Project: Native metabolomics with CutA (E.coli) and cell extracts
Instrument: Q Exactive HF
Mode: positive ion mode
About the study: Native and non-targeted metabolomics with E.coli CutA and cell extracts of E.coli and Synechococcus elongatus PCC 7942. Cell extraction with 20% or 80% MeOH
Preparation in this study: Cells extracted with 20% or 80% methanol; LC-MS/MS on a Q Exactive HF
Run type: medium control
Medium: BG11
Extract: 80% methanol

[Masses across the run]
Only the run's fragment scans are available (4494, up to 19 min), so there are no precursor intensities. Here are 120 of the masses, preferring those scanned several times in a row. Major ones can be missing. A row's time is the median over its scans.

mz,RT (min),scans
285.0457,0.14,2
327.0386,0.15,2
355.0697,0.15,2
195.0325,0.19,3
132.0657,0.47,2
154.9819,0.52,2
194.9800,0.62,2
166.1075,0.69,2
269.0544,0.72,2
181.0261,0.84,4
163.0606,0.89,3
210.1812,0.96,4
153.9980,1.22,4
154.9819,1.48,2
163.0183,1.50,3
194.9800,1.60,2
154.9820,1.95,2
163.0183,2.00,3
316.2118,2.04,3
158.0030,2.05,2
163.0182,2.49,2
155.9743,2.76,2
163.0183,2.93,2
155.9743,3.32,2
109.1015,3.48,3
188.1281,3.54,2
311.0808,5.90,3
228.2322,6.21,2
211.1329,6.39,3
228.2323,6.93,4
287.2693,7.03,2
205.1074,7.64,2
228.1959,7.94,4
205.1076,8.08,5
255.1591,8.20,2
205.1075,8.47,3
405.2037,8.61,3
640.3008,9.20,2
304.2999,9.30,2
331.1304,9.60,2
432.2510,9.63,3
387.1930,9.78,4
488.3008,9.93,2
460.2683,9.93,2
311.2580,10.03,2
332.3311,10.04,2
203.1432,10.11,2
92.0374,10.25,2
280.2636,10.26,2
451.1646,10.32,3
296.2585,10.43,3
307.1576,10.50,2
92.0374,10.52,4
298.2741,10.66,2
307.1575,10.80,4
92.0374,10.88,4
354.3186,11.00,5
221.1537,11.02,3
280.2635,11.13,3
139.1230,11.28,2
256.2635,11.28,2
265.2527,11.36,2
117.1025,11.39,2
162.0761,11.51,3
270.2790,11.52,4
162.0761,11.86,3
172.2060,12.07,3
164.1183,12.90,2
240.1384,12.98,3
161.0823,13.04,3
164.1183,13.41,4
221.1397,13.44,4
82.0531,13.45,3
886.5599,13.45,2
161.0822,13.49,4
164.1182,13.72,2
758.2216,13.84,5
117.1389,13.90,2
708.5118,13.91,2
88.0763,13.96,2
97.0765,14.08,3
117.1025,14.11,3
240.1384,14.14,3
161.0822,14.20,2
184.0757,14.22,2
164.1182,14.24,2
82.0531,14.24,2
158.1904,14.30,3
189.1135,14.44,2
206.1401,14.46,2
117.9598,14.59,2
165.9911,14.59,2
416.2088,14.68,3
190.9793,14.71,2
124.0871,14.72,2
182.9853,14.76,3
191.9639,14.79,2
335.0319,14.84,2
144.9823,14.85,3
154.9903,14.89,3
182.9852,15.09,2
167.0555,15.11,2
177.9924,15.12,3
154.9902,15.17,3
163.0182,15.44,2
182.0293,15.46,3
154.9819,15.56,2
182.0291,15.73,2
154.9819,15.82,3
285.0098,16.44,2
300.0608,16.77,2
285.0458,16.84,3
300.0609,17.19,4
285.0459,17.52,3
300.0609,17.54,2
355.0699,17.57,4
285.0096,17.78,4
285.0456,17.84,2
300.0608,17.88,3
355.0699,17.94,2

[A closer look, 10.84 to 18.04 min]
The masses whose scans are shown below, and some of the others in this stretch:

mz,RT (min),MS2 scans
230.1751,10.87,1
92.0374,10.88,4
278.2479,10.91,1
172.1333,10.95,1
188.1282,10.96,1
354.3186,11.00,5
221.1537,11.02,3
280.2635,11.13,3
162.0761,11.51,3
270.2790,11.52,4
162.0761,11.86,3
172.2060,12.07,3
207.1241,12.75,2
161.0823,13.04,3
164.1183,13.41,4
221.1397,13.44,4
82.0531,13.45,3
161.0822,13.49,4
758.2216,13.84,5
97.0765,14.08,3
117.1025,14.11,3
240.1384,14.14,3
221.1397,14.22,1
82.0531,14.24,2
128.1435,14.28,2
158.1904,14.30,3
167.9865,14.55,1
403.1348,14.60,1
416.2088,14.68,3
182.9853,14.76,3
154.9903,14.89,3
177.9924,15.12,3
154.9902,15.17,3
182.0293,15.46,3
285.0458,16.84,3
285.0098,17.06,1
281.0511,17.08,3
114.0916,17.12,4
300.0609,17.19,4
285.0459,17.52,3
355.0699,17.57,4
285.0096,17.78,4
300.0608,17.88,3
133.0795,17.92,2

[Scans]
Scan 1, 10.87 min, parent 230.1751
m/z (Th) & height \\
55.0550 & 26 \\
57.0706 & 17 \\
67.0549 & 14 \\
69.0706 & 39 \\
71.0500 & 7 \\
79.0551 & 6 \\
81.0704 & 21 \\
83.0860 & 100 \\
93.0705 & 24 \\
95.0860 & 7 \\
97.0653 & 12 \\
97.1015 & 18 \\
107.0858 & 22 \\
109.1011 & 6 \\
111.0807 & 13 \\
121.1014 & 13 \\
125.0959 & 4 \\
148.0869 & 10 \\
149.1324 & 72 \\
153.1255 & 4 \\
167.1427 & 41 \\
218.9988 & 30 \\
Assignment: The ion is C12H24NO3+.
Peak assignments:
- 167.1427 C11H19O+
- 149.1324 C11H17+
- 125.0959 C8H13O+
- 121.1014 C9H13+
- 111.0807 C7H11O+
- 109.1011 C8H13+
- 107.0858 C8H11+
- 97.1015 C7H13+
- 97.0653 C6H9O+
- 95.0860 C7H11+
- 93.0705 C7H9+
- 83.0860 C6H11+
- 81.0704 C6H9+
- 79.0551 C6H7+
- 71.0500 C4H7O+
- 69.0706 C5H9+
- 67.0549 C5H7+
- 57.0706 C4H9+
- 55.0550 C4H7+

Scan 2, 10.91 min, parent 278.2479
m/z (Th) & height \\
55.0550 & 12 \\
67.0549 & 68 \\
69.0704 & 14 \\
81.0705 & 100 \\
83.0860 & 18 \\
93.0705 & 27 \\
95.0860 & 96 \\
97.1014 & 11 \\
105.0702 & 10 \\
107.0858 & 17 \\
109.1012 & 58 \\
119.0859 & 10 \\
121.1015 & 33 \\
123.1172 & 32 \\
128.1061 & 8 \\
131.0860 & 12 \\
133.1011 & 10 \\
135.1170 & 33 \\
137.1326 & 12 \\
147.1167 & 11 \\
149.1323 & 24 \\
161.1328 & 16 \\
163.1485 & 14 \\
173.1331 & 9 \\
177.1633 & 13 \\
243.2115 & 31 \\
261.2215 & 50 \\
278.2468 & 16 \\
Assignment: The ion is C18H32NO+.
Peak assignments:
- 278.2468 C18H32NO+ (precursor)
- 261.2215 C18H29O+
- 243.2115 C18H27+
- 177.1633 C13H21+
- 163.1485 C12H19+
- 161.1328 C12H17+
- 149.1323 C11H17+
- 147.1167 C11H15+
- 137.1326 C10H17+
- 135.1170 C10H15+
- 133.1011 C10H13+
- 131.0860 C10H11+
- 123.1172 C9H15+
- 121.1015 C9H13+
- 119.0859 C9H11+
- 109.1012 C8H13+
- 107.0858 C8H11+
- 105.0702 C8H9+
- 97.1014 C7H13+
- 95.0860 C7H11+
- 93.0705 C7H9+
- 83.0860 C6H11+
- 81.0705 C6H9+
- 69.0704 C5H9+
- 67.0549 C5H7+
- 55.0550 C4H7+

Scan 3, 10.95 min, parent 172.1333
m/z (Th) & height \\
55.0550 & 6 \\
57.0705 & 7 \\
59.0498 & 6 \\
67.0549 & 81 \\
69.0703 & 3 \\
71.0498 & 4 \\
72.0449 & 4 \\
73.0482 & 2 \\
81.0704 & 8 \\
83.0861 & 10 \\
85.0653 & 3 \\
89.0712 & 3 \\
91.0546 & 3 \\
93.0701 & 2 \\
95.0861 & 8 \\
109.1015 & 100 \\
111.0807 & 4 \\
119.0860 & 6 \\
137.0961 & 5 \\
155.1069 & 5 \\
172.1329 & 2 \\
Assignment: The ion is C9H18NO2+.
Peak assignments:
- 172.1329 C9H18NO2+ (precursor)
- 155.1069 C9H15O2+
- 137.0961 C9H13O+
- 119.0860 C9H11+
- 109.1015 C8H13+
- 95.0861 C7H11+
- 83.0861 C6H11+
- 81.0704 C6H9+
- 71.0498 C4H7O+
- 67.0549 C5H7+
- 59.0498 C3H7O+
- 57.0705 C4H9+
- 55.0550 C4H7+

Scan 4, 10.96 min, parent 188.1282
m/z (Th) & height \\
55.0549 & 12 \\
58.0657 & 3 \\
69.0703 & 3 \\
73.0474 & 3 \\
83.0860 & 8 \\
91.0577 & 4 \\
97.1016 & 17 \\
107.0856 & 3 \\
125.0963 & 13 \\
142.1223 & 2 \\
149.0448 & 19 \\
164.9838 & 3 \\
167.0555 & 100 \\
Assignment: The ion is C9H18NO3+. Much of the strong signal is not assigned to this ion.

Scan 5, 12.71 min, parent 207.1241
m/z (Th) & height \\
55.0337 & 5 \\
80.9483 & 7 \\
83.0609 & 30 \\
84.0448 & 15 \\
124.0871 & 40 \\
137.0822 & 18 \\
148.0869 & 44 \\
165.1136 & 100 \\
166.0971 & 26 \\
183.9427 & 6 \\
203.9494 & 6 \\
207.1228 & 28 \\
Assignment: C10H15N4O+; most likely C10H14N4O as [M+H]+. No structure assigned.
Peak assignments:
- 207.1228 C10H15N4O+ (precursor)
- 166.0971 C8H12N3O+
- 165.1136 C8H13N4+
- 148.0869 C8H10N3+
- 137.0822 C6H9N4+
- 124.0871 C6H10N3+
- 84.0448 C4H6NO+
- 83.0609 C4H7N2+

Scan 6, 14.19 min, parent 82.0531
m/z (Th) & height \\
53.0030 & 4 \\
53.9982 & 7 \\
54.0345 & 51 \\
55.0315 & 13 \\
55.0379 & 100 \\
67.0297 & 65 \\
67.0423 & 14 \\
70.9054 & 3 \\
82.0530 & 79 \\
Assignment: Small ions: 67.0297 C3H3N2+, 54.0345 C3H4N+.

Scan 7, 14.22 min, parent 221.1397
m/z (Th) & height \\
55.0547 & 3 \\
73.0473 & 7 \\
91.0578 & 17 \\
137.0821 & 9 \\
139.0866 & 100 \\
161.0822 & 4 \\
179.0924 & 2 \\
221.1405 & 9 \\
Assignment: Candidate ion formulas, none certain: C11H17N4O+ 0.61. Assuming C11H17N4O+: assigned ions: 139.0866 C7H11N2O+, 137.0821 C6H9N4+.

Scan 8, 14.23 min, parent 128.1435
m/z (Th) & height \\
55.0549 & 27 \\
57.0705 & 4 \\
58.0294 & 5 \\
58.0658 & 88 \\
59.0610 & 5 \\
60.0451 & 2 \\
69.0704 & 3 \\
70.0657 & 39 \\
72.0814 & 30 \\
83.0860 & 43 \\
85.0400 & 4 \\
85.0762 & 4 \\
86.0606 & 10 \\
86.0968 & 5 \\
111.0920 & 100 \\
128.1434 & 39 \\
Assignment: C8H18N+; most likely C8H17N as [M+H]+. No structure assigned.
Possible structures for C8H17N [M+H]+ (probability):
- 0.10 N-ethylhex-2-en-1-amine, CCCC=CCNCC
- 0.08 N,N,4-trimethylpent-3-en-1-amine, CC(C)=CCCN(C)C
- 0.82 not listed
Peak assignments:
- 128.1434 C8H18N+ (precursor)
- 86.0968 C5H12N+
- 83.0860 C6H11+
- 72.0814 C4H10N+
- 70.0657 C4H8N+
- 58.0658 C3H8N+
- 57.0705 C4H9+
- 55.0549 C4H7+

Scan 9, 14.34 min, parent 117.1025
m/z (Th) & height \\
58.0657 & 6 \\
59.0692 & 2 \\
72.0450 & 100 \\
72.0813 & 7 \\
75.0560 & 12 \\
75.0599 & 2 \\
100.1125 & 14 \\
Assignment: C5H13N2O+; most likely C5H12N2O as [M+H]+. No structure assigned.
Peak assignments:
- 75.0560 C2H7N2O+
- 72.0813 C4H10N+
- 72.0450 C3H6NO+
- 58.0657 C3H8N+

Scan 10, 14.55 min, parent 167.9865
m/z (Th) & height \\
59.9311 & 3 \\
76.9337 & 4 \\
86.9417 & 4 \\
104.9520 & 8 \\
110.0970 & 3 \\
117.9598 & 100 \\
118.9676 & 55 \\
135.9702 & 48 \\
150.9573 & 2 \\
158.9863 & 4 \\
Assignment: Reads as inorganic or metal-containing ion.

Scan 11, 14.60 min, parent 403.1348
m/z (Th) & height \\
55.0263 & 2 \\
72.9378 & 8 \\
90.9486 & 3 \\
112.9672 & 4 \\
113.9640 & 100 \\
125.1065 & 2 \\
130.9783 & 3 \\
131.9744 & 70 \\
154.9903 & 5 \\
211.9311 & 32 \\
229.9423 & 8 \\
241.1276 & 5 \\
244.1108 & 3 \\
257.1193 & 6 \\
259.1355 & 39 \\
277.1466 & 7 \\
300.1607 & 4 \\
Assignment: Probably not a sample metabolite as such: iron adduct ion, FeC16H31N2O4S+.

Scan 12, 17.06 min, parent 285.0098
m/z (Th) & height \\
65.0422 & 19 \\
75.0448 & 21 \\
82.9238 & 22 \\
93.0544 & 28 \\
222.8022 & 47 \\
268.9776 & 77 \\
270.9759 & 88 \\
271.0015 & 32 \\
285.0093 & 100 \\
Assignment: Reads as inorganic or metal-containing ion.

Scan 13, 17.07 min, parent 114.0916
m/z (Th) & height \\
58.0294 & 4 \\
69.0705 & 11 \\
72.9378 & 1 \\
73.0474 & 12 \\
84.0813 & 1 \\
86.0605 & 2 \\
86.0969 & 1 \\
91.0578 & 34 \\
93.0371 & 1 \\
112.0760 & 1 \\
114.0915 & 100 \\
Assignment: C6H12NO+; most likely C6H11NO as [M+H]+. No structure assigned.

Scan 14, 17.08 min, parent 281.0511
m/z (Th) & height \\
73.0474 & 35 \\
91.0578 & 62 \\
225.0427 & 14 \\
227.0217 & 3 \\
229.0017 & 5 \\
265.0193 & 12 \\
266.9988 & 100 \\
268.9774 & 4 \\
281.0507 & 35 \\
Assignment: Reads as siloxane background ion.

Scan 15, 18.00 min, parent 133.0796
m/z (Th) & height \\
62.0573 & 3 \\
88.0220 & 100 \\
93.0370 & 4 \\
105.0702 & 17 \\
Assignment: Tentatively Tetramethylthiourea, CN(C)C(=S)N(C)C (C5H12N2S, [M+H]+). Class: Thioureas.
Possible structures for C5H12N2S [M+H]+ (probability):
- 0.62 Tetramethylthiourea, CN(C)C(=S)N(C)C
- 0.04 N,N'-Diethylthiourea, CCNC(=S)NCC
- 0.34 not listed
Peak assignments:
- 88.0220 C3H6NS+

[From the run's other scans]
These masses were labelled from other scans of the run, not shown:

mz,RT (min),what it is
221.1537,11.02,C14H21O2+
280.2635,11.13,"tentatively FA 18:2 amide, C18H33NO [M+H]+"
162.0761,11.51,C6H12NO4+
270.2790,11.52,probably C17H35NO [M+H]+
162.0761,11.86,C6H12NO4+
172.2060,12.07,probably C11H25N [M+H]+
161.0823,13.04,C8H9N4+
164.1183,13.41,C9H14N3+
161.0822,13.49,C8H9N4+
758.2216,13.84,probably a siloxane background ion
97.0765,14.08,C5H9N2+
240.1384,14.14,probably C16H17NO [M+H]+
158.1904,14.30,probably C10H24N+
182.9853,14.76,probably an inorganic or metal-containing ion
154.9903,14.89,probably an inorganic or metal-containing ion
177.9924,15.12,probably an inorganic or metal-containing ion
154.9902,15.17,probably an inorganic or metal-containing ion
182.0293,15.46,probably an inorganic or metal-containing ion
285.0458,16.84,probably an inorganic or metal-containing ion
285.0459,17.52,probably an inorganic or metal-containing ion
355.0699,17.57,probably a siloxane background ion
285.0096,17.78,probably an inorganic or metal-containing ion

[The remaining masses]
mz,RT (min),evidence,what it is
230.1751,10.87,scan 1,C12H24NO3+
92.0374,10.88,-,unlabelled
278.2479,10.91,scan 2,C18H32NO+
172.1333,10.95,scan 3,C9H18NO2+
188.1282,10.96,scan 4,probably C9H18NO3+ (the spectrum may be mixed)
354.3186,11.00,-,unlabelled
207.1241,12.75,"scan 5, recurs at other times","probably C10H14N4O [M+H]+ (perhaps background, or a peak's tail)"
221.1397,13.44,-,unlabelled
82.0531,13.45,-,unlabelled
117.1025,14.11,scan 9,probably C5H12N2O [M+H]+
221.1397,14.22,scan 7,unlabelled
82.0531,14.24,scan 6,unlabelled
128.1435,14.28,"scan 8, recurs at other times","probably C8H17N [M+H]+ (perhaps background, or a peak's tail)"
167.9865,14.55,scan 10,probably an inorganic or metal-containing ion
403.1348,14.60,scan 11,probably an iron adduct ion
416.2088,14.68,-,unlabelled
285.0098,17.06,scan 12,probably an inorganic or metal-containing ion
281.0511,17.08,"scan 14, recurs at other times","probably a siloxane background ion (perhaps background, or a peak's tail)"
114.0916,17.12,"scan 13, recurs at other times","probably C6H11NO [M+H]+ (perhaps background, or a peak's tail)"
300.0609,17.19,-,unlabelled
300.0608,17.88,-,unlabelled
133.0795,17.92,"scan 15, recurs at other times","tentatively Tetramethylthiourea, C5H12N2S [M+H]+, usually a lab contaminant (perhaps background, or a peak's tail)"